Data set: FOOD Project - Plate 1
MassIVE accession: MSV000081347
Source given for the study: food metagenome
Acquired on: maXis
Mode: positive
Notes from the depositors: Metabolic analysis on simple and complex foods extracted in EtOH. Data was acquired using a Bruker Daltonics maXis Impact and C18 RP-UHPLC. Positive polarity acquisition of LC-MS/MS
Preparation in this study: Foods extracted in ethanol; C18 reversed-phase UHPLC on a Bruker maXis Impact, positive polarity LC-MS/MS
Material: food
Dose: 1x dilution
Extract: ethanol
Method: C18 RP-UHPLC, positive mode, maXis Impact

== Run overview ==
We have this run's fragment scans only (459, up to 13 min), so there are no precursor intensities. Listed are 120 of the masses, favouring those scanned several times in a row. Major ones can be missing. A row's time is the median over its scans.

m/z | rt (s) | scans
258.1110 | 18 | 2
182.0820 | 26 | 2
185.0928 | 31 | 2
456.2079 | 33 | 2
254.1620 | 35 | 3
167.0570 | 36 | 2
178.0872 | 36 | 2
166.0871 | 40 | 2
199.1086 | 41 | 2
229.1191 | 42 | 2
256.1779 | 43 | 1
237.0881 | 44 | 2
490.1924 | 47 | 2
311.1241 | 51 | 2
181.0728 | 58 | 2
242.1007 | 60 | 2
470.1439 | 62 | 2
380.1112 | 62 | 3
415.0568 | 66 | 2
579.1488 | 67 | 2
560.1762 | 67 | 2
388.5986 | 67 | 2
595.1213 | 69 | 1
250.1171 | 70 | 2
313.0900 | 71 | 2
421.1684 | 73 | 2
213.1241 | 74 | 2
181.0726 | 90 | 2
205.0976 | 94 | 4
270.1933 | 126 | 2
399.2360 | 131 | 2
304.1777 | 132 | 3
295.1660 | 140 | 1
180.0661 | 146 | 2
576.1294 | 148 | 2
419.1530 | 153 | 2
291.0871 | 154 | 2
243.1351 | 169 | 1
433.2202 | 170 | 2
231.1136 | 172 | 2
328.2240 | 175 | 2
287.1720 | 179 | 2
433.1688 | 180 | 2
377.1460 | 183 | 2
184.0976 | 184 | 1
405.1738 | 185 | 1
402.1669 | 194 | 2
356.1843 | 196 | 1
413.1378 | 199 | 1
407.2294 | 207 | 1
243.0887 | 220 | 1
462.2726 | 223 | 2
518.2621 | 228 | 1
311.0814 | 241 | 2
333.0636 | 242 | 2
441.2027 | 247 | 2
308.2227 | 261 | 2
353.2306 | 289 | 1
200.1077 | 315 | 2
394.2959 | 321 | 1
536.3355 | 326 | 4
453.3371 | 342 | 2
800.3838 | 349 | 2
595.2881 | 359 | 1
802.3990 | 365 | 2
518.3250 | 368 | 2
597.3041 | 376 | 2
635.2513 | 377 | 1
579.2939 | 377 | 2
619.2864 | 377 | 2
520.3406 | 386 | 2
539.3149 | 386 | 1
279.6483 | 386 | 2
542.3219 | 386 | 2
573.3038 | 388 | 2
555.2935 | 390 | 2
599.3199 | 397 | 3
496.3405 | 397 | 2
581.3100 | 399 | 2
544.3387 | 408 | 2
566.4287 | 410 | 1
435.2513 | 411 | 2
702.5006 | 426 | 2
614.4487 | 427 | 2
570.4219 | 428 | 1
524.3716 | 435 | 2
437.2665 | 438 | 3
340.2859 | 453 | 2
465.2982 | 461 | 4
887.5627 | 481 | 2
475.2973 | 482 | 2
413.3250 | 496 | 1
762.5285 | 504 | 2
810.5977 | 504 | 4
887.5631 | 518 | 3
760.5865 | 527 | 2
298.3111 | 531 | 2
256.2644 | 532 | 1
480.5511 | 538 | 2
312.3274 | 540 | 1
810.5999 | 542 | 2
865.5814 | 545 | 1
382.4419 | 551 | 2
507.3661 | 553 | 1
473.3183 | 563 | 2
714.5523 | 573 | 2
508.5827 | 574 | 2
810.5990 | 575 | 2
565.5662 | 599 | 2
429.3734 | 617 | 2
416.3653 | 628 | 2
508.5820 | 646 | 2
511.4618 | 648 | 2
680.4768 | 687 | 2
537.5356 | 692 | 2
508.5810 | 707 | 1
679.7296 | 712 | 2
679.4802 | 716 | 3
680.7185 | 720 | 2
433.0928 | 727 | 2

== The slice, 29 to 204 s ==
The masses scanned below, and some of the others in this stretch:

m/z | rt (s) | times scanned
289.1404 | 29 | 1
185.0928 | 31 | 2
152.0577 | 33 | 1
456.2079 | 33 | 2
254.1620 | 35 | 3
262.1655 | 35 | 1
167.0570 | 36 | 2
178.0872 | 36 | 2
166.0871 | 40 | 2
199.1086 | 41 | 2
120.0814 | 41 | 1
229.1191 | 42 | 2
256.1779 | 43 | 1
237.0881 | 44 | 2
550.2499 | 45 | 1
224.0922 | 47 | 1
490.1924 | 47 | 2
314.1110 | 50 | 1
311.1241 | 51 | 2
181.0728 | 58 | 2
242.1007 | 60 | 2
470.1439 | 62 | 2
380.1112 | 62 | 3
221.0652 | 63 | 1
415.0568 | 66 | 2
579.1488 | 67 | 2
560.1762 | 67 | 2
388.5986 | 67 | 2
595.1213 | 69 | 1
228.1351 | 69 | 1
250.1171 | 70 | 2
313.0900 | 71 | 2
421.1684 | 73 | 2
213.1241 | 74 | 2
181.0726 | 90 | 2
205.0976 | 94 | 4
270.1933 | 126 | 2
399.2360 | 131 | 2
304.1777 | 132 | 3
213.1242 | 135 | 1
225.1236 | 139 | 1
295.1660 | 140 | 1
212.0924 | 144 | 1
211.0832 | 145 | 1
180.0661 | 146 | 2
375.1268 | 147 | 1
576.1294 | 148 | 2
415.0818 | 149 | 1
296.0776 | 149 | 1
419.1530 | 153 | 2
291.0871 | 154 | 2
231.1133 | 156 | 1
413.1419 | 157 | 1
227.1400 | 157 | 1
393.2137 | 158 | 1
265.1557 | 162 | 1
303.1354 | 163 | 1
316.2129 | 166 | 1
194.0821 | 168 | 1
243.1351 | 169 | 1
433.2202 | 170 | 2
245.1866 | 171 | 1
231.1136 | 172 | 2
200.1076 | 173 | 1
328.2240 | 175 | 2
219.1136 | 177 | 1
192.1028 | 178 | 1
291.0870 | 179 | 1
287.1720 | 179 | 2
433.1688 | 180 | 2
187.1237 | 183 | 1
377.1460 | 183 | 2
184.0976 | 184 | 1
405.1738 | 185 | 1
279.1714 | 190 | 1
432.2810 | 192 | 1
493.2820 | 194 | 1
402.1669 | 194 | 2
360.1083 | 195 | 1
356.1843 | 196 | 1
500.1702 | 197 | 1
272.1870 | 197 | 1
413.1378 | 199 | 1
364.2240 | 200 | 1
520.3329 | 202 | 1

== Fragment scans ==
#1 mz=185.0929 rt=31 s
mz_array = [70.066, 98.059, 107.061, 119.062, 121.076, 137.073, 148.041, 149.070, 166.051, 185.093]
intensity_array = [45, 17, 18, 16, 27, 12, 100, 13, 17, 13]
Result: Best ion formula, uncertain: C8H13N2O3+.

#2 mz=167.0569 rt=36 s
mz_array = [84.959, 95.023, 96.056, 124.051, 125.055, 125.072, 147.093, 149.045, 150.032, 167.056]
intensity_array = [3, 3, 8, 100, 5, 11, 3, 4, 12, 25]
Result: Best ion formula, uncertain: C6H7N4O2+. This spectrum alone may not be enough to confirm it.
Chance of each structure for C6H6N4O2 [M+H]+: 7-methylxanthine, Cn1cnc2nc(O)nc(O)c21 (0.09); Cn1c(O)nc(O)c2ncnc1-2 (in silico) (0.03); not listed (0.88)
Fragment ions: 96.056 C4H6N3+ (C2HNO2 lost); 124.051 C5H6N3O+ (HNCO lost); 167.056 C6H7N4O2+ (precursor)

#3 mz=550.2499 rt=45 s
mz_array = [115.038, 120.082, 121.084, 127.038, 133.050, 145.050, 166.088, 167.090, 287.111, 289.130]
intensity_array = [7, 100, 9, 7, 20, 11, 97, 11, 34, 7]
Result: Low-mass fragments fit 166.088 C9H12NO2+, 120.082 C8H10N+. Often a marker: 120.082 (phenylalanine immonium); isomers are possible.

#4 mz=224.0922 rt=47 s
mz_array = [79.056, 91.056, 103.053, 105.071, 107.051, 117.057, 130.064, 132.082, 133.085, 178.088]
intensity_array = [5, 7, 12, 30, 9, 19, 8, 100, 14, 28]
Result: Ranked ion formulas (unconfirmed): C11H14NO4+ 0.92. Top candidate: [M+H]+ of C11H13NO4. Under C11H14NO4+: peaks explained: 178.088 C10H12NO2+, 132.082 C9H10N+, 105.071 C8H9+. Losses from the precursor: CH2O2 to 178.088.

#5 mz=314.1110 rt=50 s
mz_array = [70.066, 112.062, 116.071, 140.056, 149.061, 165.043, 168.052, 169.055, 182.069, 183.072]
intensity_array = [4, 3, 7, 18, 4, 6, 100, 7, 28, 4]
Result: Ion C11H16N5O6+, likely [M+H]+ of C11H15N5O6; structure open. Likely class: Purine nucleosides.
Chance of each structure for C11H15N5O6 [M+H]+: CC1(O)C(O)C(CO)OC1n1c(=O)[nH]c2c(=O)[nH]c(N)nc21 (0.11); COC1C(O)C(CO)OC1n1c(=O)[nH]c2c(=O)[nH]c(N)nc21 (0.04); COCC1OC(n2c(=O)[nH]c3c(=O)[nH]c(N)nc32)C(O)C1O (0.04); not listed (0.81)
Fragment ions: 116.071 C5H10NO2+; 168.052 C5H6N5O2+

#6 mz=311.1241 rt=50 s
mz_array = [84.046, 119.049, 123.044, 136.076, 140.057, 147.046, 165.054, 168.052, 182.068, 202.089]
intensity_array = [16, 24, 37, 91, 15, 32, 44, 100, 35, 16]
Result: Composition C14H19N2O6+; not identified further. Likely class: Carboxylic acids and derivatives.
Fragment ions: 119.049 C8H7O+; 123.044 C7H7O2+; 136.076 C8H10NO+; 140.057 C3H10NO5+; 165.054 C9H9O3+; 182.068 C5H12NO6+

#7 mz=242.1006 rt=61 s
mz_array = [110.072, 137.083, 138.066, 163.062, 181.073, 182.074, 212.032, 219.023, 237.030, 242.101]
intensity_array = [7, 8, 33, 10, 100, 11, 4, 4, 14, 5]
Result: [M+Na]+ of C9H17NO5, probably pantothenic acid, CC(C)(CO)C(O)C(=O)NCCC(=O)O. Another ion of the same compound would help confirm this.
Fragment ions: 163.062 C6H11O5+ (C3H6NNa lost); 242.101 C9H17NNaO5+ (precursor)

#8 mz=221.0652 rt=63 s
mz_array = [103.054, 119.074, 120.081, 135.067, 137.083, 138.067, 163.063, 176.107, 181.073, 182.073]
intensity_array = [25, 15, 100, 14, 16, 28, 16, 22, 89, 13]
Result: Low-mass fragments fit 103.054 C8H7+.

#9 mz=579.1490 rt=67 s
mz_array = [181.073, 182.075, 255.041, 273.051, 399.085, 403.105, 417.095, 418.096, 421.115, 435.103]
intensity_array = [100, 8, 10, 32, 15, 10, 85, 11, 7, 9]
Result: Losses from the precursor: C6H10O5 to 417.095, C6H12O6 to 399.085.

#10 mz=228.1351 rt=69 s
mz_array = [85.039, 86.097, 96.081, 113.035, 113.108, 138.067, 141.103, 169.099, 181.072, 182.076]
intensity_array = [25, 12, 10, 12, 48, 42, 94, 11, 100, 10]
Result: Best ion formula, uncertain: C10H18N3O3+. This spectrum alone may not be enough to confirm it.
Chance of each structure for C10H17N3O3 [M+H]+: Cordycedipeptide A, CCC(C)C1NC(=O)C(CC(N)=O)NC1=O (0.28); CC(C)CC1NC(=O)C(CC(N)=O)NC1=O (0.13); not listed (0.59)
Fragment ions: 85.039 C3H5N2O+; 86.097 C5H12N+; 96.081 C6H10N+; 113.035 C4H5N2O2+; 113.108 C6H13N2+; 138.067 C6H8N3O+ (C4H10O2 lost); 141.103 C7H13N2O+ (C3H5NO2 lost)

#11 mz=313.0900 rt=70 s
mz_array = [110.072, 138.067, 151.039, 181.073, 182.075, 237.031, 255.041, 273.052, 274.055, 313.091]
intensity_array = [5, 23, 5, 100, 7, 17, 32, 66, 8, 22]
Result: Composition C12H18NaO8+; not identified further. A better scan would help confirm this. Much of the strong signal is not assigned to this ion.

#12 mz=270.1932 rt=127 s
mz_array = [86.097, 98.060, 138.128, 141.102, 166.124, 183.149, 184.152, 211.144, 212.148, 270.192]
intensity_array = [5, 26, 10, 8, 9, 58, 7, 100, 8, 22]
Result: [M+H]+ of C12H23N5O2; a weak lead is cyclo(L-Leu-Arg), CC(C)CC1NC(=O)C(CCCNC(=N)N)NC1=O or something close to it. Likely class: Carboxylic acids and derivatives.
Chance of each structure for C12H23N5O2 [M+H]+: cyclo(L-Leu-Arg), CC(C)CC1NC(=O)C(CCCNC(=N)N)NC1=O (0.26); CCC(C)C1NC(=O)C(CCCNC(=N)N)NC1=O (in silico) (0.07); not listed (0.67)
Fragment ions: 86.097 C5H12N+; 98.060 C5H8NO+; 138.128 C9H16N+; 141.102 C7H13N2O+; 166.124 C10H16NO+; 183.149 C10H19N2O+ (C2H5N3O lost); 211.144 C11H19N2O2+ (CH5N3 lost); 270.192 C12H24N5O2+ (precursor)

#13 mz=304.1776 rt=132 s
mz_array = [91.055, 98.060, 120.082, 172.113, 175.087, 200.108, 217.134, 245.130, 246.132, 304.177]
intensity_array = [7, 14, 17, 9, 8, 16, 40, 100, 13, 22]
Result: [M+H]+ of C15H21N5O2; a weak lead is N=C(N)NCCCC1NC(=O)C(Cc2ccccc2)NC1=O or something close to it. Likely class: Carboxylic acids and derivatives.
Chance of each structure for C15H21N5O2 [M+H]+: N=C(N)NCCCC1NC(=O)C(Cc2ccccc2)NC1=O (0.46); not listed (0.54)
Fragment ions: 91.055 C7H7+; 98.060 C5H8NO+; 120.082 C8H10N+; 172.113 C12H14N+; 175.087 C10H11N2O+; 200.108 C13H14NO+; 217.134 C13H17N2O+ (C2H5N3O lost); 245.130 C14H17N2O2+ (CH5N3 lost); 304.177 C15H22N5O2+ (precursor)

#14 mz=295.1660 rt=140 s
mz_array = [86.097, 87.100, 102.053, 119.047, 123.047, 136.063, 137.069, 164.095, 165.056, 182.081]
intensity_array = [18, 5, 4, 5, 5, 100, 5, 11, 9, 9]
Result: [M+H]+ of C15H22N2O4; probably H-Tyr-Leu-OH, CC(C)CC(NC(=O)C(N)Cc1ccc(O)cc1)C(=O)O or a near isomer. Likely class: Carboxylic acids and derivatives. A better scan would help confirm this.
Chance of each structure for C15H22N2O4 [M+H]+: H-Tyr-Leu-OH, CC(C)CC(NC(=O)C(N)Cc1ccc(O)cc1)C(=O)O (0.33); H-Tyr-Ile-OH, CCC(C)C(NC(=O)C(N)Cc1ccc(O)cc1)C(=O)O (0.08); not listed (0.59)
Fragment ions: 86.097 C5H12N+; 136.063 C7H8N2O+•; 164.095 C9H12N2O+•; 165.056 C9H9O3+; 182.081 C9H12NO3+

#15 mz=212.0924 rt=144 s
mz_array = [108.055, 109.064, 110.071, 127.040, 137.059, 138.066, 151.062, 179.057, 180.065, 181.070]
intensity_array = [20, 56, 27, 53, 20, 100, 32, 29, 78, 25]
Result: Best ion formula, uncertain: C10H14NO4+.

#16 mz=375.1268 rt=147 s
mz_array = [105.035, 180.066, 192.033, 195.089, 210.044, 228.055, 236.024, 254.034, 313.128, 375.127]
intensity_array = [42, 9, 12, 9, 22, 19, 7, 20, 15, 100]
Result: No confident match or formula.

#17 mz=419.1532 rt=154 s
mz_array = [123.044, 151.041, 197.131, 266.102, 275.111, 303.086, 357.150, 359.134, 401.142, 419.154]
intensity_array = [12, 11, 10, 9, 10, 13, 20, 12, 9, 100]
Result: Ion C16H28NaO11+, likely [M+Na]+ of C16H28O11; structure open. A better scan would help confirm this.
Fragment ions: 123.044 C7H7O2+; 151.041 C8H7O3+; 275.111 C10H20NaO7+; 359.134 C14H24NaO9+ (C2H4O2 lost); 401.142 C16H26NaO10+ (H2O lost); 419.154 C16H28NaO11+ (precursor)

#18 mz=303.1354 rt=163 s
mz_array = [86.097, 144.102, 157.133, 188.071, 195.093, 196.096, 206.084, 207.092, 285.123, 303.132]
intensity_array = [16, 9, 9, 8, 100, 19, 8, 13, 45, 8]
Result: [M+H]+ of C16H18N2O4; best candidate, uncertain: Aspergillspin B, OCC(O)C(O)CC(O)c1nccc2c1[nH]c1ccccc12. Likely class: Harmala alkaloids.
Chance of each structure for C16H18N2O4 [M+H]+: Aspergillspin B, OCC(O)C(O)CC(O)c1nccc2c1[nH]c1ccccc12 (0.59); not listed (0.41)
Fragment ions: 86.097 C5H12N+; 144.102 C7H14NO2+; 188.071 C11H10NO2+; 195.093 C13H11N2+; 207.092 C14H11N2+; 285.123 C16H17N2O3+ (H2O lost)

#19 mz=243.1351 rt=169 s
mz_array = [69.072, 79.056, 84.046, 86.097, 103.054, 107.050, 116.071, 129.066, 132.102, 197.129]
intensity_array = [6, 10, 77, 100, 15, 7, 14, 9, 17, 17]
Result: Composition C11H19N2O4+; not identified further. Likely class: Carboxylic acids and derivatives.
Fragment ions: 84.046 C4H6NO+; 86.097 C5H12N+; 103.054 C8H7+; 107.050 C7H7O+; 116.071 C5H10NO2+; 129.066 C5H9N2O2+; 132.102 C6H14NO2+; 197.129 C10H17N2O2+ (CH2O2 lost)

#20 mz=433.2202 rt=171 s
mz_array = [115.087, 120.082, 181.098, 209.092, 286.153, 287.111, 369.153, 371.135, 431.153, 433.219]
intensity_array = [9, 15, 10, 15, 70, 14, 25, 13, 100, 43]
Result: Composition C20H29N6O5+; not identified further. A better scan would help confirm this.

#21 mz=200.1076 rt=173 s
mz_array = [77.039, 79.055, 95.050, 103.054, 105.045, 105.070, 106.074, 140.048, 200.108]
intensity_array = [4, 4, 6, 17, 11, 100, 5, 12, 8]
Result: Composition C13H14NO+; not identified further.
Fragment ions: 77.039 C6H5+; 79.055 C6H7+; 95.050 C6H7O+; 103.054 C8H7+ (C5H7NO lost); 105.070 C8H9+ (C5H5NO lost); 200.108 C13H14NO+ (precursor)

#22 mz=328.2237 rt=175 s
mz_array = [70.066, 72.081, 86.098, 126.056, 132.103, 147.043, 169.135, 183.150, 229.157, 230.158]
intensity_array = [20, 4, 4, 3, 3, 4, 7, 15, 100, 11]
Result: [M+H]+ of C16H29N3O4; a weak lead is Diprotin B, CC(C)CC(NC(=O)C1CCCN1C(=O)C(N)C(C)C)C(=O)O or something close to it.
Chance of each structure for C16H29N3O4 [M+H]+: Diprotin B, CC(C)CC(NC(=O)C1CCCN1C(=O)C(N)C(C)C)C(=O)O (0.30); CCC(C)C(NC(=O)C1CCCN1C(=O)C(N)C(C)C)C(=O)O (0.11); not listed (0.59)
Fragment ions: 70.066 C4H8N+; 72.081 C4H10N+; 183.150 C10H19N2O+; 229.157 C11H21N2O3+ (C5H9NO lost)

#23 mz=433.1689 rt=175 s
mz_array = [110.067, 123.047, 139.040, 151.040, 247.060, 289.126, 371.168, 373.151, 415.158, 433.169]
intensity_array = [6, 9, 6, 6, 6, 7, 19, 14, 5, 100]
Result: Ion C17H30NaO11+, likely [M+Na]+ of C17H30O11; structure open. A better scan would help confirm this.
Chance of each structure for C17H30O11 [M+Na]+: CC(O)CC(C)OC1OC(COC(=O)CC(C)(O)CC(=O)O)C(O)C(O)C1O (in silico) (0.10); not listed (0.90)
Fragment ions: 139.040 C7H7O3+; 151.040 C8H7O3+; 289.126 C11H22NaO7+; 371.168 C16H28NaO8+ (CH2O3 lost); 373.151 C17H25O9+; 415.158 C17H28NaO10+ (H2O lost); 433.169 C17H30NaO11+ (precursor)

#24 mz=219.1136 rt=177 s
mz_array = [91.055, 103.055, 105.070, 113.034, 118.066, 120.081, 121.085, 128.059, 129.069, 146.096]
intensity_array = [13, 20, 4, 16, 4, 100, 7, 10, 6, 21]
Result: Ion C12H15N2O2+, likely [M+H]+ of C12H14N2O2; structure open. Likely class: Carboxylic acids and derivatives.
Chance of each structure for C12H14N2O2 [M+H]+: Cyclo(L-Phe-Ala), CC1NC(=O)C(Cc2ccccc2)NC1=O (0.45); not listed (0.55)
Fragment ions: 91.055 C7H7+; 103.055 C8H7+; 105.070 C8H9+; 113.034 C4H5N2O2+; 120.081 C8H10N+ (C4H5NO2 lost); 146.096 C10H12N+ (C2H3NO2 lost)

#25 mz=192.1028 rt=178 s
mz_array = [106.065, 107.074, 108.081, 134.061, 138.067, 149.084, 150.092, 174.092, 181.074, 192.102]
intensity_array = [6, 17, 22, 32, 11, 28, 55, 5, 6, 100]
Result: Composition C11H14NO2+; not identified further. Likely class: Pyridines and derivatives.
Fragment ions: 106.065 C7H8N+ (C4H6O2 lost); 107.074 C7H9N+•; 108.081 C7H10N+ (C4H4O2 lost); 134.061 C8H8NO+ (C3H6O lost); 149.084 C9H11NO+•; 150.092 C9H12NO+ (C2H2O lost); 174.092 C11H12NO+ (H2O lost); 192.102 C11H14NO2+ (precursor)

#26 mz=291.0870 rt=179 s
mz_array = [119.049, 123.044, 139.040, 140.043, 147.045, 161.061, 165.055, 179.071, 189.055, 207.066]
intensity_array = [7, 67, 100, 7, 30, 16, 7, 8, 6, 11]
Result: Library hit: epicatechin; C15H14O6; [M+H]+; Oc1cc(O)c2c(c1)OC(c1ccc(O)c(O)c1)C(O)C2. Ambiguous: 3`,4,4`,5,7-Pentahydroxyflavan (Oc1cc(O)c2c(c1)OC(c1ccc(O)c(O)c1)CC2O) fits too.
Fragment ions: 119.049 C8H7O+; 123.044 C7H7O2+; 139.040 C7H7O3+; 147.045 C9H7O2+; 161.061 C10H9O2+; 165.055 C9H9O3+; 179.071 C10H11O3+; 189.055 C11H9O3+; 207.066 C11H11O4+ (C4H4O2 lost)

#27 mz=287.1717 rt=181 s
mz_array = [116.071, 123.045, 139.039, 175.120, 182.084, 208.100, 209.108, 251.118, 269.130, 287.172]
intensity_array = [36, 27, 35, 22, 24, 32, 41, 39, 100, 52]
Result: Low-mass fragments fit 116.071 C5H10NO2+.

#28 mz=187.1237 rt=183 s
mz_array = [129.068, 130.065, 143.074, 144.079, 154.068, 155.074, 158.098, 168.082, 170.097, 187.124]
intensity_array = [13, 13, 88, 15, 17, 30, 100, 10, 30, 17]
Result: [M+H]+ of C12H14N2; best candidate, uncertain: Tetrahydroharman, CC1NCCc2c1[nH]c1ccccc21.
Chance of each structure for C12H14N2 [M+H]+: Tetrahydroharman, CC1NCCc2c1[nH]c1ccccc21 (0.62); 1-methyl-2,3,4,5-tetrahydro-1H-pyrido[4,3-b]indole, CC1NCCc2[nH]c3ccccc3c21 (0.06); not listed (0.32)
Fragment ions: 130.065 C9H8N+ (C3H7N lost); 143.074 C10H9N+•; 155.074 C11H9N+•; 158.098 C11H12N+ (CH3N lost); 170.097 C12H12N+ (NH3 lost); 187.124 C12H15N2+ (precursor)

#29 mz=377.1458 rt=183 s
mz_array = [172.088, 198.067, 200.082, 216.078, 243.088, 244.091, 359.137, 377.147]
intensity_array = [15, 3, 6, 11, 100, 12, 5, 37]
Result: Level 2: Riboflavin | C17H20N4O6 | [M+H]+ | Cc1cc2nc3c(=O)[nH]c(=O)nc-3n(CC(O)C(O)C(O)CO)c2cc1C. (Organoheterocyclic compounds > Pteridines and derivatives).
Fragment ions: 172.088 C10H10N3+; 198.067 C11H8N3O+; 200.082 C11H10N3O+; 359.137 C17H19N4O5+ (H2O lost); 377.147 C17H21N4O6+ (precursor)

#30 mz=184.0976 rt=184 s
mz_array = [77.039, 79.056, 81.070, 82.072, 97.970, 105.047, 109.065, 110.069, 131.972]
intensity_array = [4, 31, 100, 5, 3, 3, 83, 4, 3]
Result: Composition C9H14NO3+; not identified further.
Fragment ions: 81.070 C6H9+; 109.065 C7H9O+ (C2H5NO2 lost)

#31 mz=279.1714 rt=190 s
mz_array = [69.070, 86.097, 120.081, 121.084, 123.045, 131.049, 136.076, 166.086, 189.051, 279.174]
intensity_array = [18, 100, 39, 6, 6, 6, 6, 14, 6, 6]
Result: Tentative: H-Leu-Phe-OH (C15H22N2O3, [M+H]+), CC(C)CC(N)C(=O)NC(Cc1ccccc1)C(=O)O, or a close isomer. (Carboxylic acids and derivatives).
Fragment ions: 69.070 C5H9+; 86.097 C5H12N+; 120.081 C8H10N+; 279.174 C15H23N2O3+ (precursor)

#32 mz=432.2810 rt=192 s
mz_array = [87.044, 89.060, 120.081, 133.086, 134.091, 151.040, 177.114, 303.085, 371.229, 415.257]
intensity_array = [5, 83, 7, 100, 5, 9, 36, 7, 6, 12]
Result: [M+NH4]+ of C18H38O10, probably Nonaethylene glycol, OCCOCCOCCOCCOCCOCCOCCOCCOCCO.
Chance of each structure for C18H38O10 [M+NH4]+: Nonaethylene glycol, OCCOCCOCCOCCOCCOCCOCCOCCOCCO (0.86); not listed (0.14)
Fragment ions: 87.044 C4H7O2+; 89.060 C4H9O2+ from *CCOCCO; 133.086 C6H13O3+ from *CCOCCOCCO; 151.040 C8H7O3+; 177.114 C8H17O4+ from *CCOCCOCCOCCO; 371.229 C16H35O9+ from *OCCOCCOCCOCCOCCOCCOCCOCCO; 415.257 C18H39O10+ (NH3 lost)

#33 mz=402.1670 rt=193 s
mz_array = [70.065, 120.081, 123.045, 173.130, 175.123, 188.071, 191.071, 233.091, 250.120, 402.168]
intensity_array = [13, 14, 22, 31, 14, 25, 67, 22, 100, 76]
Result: Ion C20H24N3O6+, likely [M+H]+ of C20H23N3O6; structure open.
Fragment ions: 70.065 C4H8N+; 120.081 C8H10N+; 123.045 C7H7O2+; 175.123 C11H15N2+; 188.071 C11H10NO2+; 191.071 C11H11O3+; 250.120 C12H16N3O3+; 402.168 C20H24N3O6+ (precursor)

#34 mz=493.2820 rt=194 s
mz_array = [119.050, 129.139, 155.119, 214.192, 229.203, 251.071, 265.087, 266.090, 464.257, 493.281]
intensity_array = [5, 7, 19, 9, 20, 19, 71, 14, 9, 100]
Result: [M+H]+ of C28H36N4O4; a weak lead is O=C1C2c3cc(ccc3OC2c2ccc(O)cc2)C2CC(O)=NCCCN1CCCCNCCCN2 or something close to it.
Chance of each structure for C28H36N4O4 [M+H]+: O=C1C2c3cc(ccc3OC2c2ccc(O)cc2)C2CC(O)=NCCCN1CCCCNCCCN2 (0.35); O=C1CC2NCCCNCCCCN(CCCN1)C(=O)C=Cc1ccc(O)c(c1)Oc1ccc2cc1 (0.12); O=C1CC2NCCCNCCCCN(CCCN1)C(=O)C1c3c(cccc32)OC1c1ccc(O)cc1 (0.11); O=C1CC2NCCCCNCCCN(CCCN1)C(=O)C1c3cc2ccc3OC1c1ccc(O)cc1 (0.06); not listed (0.36)
Fragment ions: 119.050 C8H7O+; 129.139 C7H17N2+; 155.119 C8H15N2O+; 214.192 C11H24N3O+; 229.203 C11H25N4O+; 251.071 C16H11O3+; 265.087 C17H13O3+; 464.257 C27H34N3O4+ (CH3N lost); 493.281 C28H37N4O4+ (precursor)

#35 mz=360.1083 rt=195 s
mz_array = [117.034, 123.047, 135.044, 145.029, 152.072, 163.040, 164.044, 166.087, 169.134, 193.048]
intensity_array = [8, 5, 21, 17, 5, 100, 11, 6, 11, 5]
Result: Composition C18H18NO7+; not identified further. Likely class: Carboxylic acids and derivatives.
Fragment ions: 117.034 C8H5O+; 135.044 C8H7O2+; 145.029 C9H5O2+; 152.072 C8H10NO2+; 163.040 C9H7O3+; 166.087 C9H12NO2+

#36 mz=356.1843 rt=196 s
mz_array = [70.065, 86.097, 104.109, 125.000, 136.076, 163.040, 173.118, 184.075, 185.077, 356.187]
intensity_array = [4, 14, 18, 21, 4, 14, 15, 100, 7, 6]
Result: Probably LPC 6:0, C14H30NO7P, as [M+H]+.
Fragment ions: 70.065 C4H8N+; 86.097 C5H12N+; 125.000 C2H6O4P+; 136.076 C8H10NO+; 163.040 C9H7O3+; 173.118 C9H17O3+; 184.075 C5H15NO4P+; 356.187 C14H31NO7P+ (precursor)

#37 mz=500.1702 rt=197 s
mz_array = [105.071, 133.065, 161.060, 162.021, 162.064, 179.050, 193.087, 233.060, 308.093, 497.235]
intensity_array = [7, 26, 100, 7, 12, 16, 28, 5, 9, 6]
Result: [M+H]+ of C21H29N3O9S; a weak lead is S-sinapylglutathione, COc1cc(C=CCSCC(NC(=O)CCC(N)C(=O)O)C(=O)NCC(=O)O)cc(OC)c1O or something close to it.
Chance of each structure for C21H29N3O9S [M+H]+: S-sinapylglutathione, COc1cc(C=CCSCC(NC(=O)CCC(N)C(=O)O)C(=O)NCC(=O)O)cc(OC)c1O (0.43); sinapyl-glutathione, COc1cc(C=CCNC(CCC(=O)NC(CS)C(=O)NCC(=O)O)C(=O)O)cc(OC)c1O (0.06); not listed (0.51)
Fragment ions: 105.071 C8H9+; 133.065 C9H9O+; 161.060 C10H9O2+; 193.087 C11H13O3+

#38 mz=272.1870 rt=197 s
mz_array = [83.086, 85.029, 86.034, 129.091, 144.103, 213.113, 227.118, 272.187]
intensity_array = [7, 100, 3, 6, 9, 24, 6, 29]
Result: CAR 7:1, C14H25NO4, [M+H]+; acylcarnitine by its class-specific fragments.
Fragment ions: 83.086 C6H11+; 85.029 C4H5O2+; 129.091 C7H13O2+; 144.103 C7H14NO2+; 213.113 C11H17O4+ (C3H9N lost); 272.187 C14H26NO4+ (precursor)

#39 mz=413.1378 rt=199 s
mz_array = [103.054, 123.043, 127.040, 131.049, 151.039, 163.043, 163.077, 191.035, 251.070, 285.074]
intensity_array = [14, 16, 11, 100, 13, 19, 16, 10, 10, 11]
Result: Composition C18H25N2O7S+; not identified further.
Chance of each structure for C18H24N2O7S [M+H]+: COc1cc(C=CCSCC(NC(=O)CCC(N)C(=O)O)C(=O)O)ccc1O (0.20); not listed (0.80)
Fragment ions: 103.054 C8H7+; 127.040 C6H7O3+; 131.049 C9H7O+; 151.039 C8H7O3+; 163.043 C6H11O3S+; 191.035 C10H7O4+; 251.070 C8H15N2O5S+; 285.074 C11H13N2O7+

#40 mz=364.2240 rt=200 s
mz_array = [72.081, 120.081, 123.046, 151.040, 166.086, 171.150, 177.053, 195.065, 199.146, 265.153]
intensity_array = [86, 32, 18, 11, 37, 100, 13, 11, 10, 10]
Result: [M+H]+ of C19H29N3O4; probably Val-Val-Phe, CC(C)C(N)C(=O)NC(C(=O)NC(Cc1ccccc1)C(=O)O)C(C)C or a near isomer. Likely class: Polypeptides.
Fragment ions: 72.081 C4H10N+; 120.081 C8H10N+; 151.040 C8H7O3+; 166.086 C9H12NO2+; 171.150 C9H19N2O+; 177.053 C8H7N3O2+•; 195.065 C10H11O4+; 199.146 C10H19N2O2+

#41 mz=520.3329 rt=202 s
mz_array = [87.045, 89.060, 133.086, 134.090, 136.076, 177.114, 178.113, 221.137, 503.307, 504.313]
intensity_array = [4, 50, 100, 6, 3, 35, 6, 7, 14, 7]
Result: Level 3: C22H46O12 | [M+NH4]+ | undecaethylene glycol or isomer | OCCOCCOCCOCCOCCOCCOCCOCCOCCOCCOCCO. Belongs to Organic oxygen compounds / Organooxygen compounds.
Fragment ions: 87.045 C4H7O2+; 89.060 C4H9O2+; 133.086 C6H13O3+; 177.114 C8H17O4+; 503.307 C22H47O12+ (NH3 lost)

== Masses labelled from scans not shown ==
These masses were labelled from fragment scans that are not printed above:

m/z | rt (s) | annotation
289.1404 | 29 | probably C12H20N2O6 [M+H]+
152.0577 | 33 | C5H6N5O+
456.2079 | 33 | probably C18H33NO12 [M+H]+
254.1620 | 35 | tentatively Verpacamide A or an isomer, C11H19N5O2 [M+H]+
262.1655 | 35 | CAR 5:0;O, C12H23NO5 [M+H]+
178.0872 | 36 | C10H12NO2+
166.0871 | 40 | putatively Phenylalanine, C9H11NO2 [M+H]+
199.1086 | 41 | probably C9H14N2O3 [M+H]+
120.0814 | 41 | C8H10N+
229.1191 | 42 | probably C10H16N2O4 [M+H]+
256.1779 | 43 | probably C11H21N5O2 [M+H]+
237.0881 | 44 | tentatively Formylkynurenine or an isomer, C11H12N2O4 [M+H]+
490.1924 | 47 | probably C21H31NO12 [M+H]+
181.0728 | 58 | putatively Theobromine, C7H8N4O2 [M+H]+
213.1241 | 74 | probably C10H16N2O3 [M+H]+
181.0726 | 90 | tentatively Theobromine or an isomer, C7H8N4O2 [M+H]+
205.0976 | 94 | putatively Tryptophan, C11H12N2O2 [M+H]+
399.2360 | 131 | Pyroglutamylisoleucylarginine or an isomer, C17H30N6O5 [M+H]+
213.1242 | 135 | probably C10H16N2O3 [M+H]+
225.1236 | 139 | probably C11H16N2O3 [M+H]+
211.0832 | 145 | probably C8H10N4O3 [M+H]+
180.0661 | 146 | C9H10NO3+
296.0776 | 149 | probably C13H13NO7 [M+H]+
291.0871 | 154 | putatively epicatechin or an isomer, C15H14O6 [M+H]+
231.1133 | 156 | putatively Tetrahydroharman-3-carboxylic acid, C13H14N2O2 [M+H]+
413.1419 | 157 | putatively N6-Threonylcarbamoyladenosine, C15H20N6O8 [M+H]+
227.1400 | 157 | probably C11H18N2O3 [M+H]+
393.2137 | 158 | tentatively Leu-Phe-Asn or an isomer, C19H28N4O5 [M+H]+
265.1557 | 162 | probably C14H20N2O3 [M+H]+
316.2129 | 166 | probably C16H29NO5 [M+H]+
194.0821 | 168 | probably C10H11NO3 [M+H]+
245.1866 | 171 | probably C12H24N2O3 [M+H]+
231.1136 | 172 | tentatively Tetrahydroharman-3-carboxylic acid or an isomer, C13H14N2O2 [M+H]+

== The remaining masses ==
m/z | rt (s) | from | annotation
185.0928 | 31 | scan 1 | tentatively C8H13N2O3+
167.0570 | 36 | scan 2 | tentatively C6H7N4O2+
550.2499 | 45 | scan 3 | unknown
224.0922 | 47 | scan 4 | unknown
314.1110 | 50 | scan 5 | probably C11H15N5O6 [M+H]+
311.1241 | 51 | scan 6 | C14H19N2O6+
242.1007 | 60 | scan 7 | likely pantothenic acid, C9H17NO5 [M+Na]+
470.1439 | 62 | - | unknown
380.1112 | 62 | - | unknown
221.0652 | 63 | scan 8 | unknown
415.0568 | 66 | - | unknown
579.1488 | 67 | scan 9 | unknown
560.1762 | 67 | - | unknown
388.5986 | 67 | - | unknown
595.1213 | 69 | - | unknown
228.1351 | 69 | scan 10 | tentatively C10H18N3O3+
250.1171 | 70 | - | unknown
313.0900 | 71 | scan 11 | probably C12H18NaO8+ (the spectrum may be mixed)
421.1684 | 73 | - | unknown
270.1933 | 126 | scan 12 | tentatively cyclo(L-Leu-Arg) or an isomer, C12H23N5O2 [M+H]+
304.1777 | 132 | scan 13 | tentatively N=C(N)NCCCC1NC(=O)C(Cc2ccccc2)NC1=O or an isomer, C15H21N5O2 [M+H]+
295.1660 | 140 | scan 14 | likely H-Tyr-Leu-OH or an isomer, C15H22N2O4 [M+H]+
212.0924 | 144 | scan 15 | tentatively C10H14NO4+
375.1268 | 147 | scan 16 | unknown
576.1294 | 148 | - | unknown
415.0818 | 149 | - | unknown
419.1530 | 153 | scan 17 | probably C16H28O11 [M+Na]+
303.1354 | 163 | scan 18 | tentatively Aspergillspin B, C16H18N2O4 [M+H]+
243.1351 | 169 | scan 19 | C11H19N2O4+
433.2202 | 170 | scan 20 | probably C20H29N6O5+
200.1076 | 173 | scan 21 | C13H14NO+
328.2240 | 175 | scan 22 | tentatively Diprotin B or an isomer, C16H29N3O4 [M+H]+
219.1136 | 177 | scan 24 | probably C12H14N2O2 [M+H]+
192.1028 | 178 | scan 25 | C11H14NO2+
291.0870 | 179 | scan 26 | putatively epicatechin or an isomer, C15H14O6 [M+H]+
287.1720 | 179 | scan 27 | unknown
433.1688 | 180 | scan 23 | probably C17H30O11 [M+Na]+
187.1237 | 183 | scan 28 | tentatively Tetrahydroharman, C12H14N2 [M+H]+
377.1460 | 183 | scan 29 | putatively Riboflavin, C17H20N4O6 [M+H]+
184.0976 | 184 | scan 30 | C9H14NO3+
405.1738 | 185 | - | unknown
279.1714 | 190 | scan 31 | tentatively H-Leu-Phe-OH or an isomer, C15H22N2O3 [M+H]+
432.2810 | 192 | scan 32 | likely Nonaethylene glycol, C18H38O10 [M+NH4]+, usually a lab contaminant
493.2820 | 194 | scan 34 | tentatively O=C1C2c3cc(ccc3OC2c2ccc(O)cc2)C2CC(O)=NCCCN1CCCCNCCCN2 or an isomer, C28H36N4O4 [M+H]+
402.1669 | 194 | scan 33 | probably C20H23N3O6 [M+H]+
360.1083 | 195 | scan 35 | C18H18NO7+
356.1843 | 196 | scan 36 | likely LPC 6:0, C14H30NO7P [M+H]+
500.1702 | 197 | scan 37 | tentatively S-sinapylglutathione or an isomer, C21H29N3O9S [M+H]+
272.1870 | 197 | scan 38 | CAR 7:1, C14H25NO4 [M+H]+
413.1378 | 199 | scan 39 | C18H25N2O7S+
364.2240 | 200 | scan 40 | likely Val-Val-Phe or an isomer, C19H29N3O4 [M+H]+
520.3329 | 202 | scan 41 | tentatively undecaethylene glycol or an isomer, C22H46O12 [M+NH4]+, usually a lab contaminant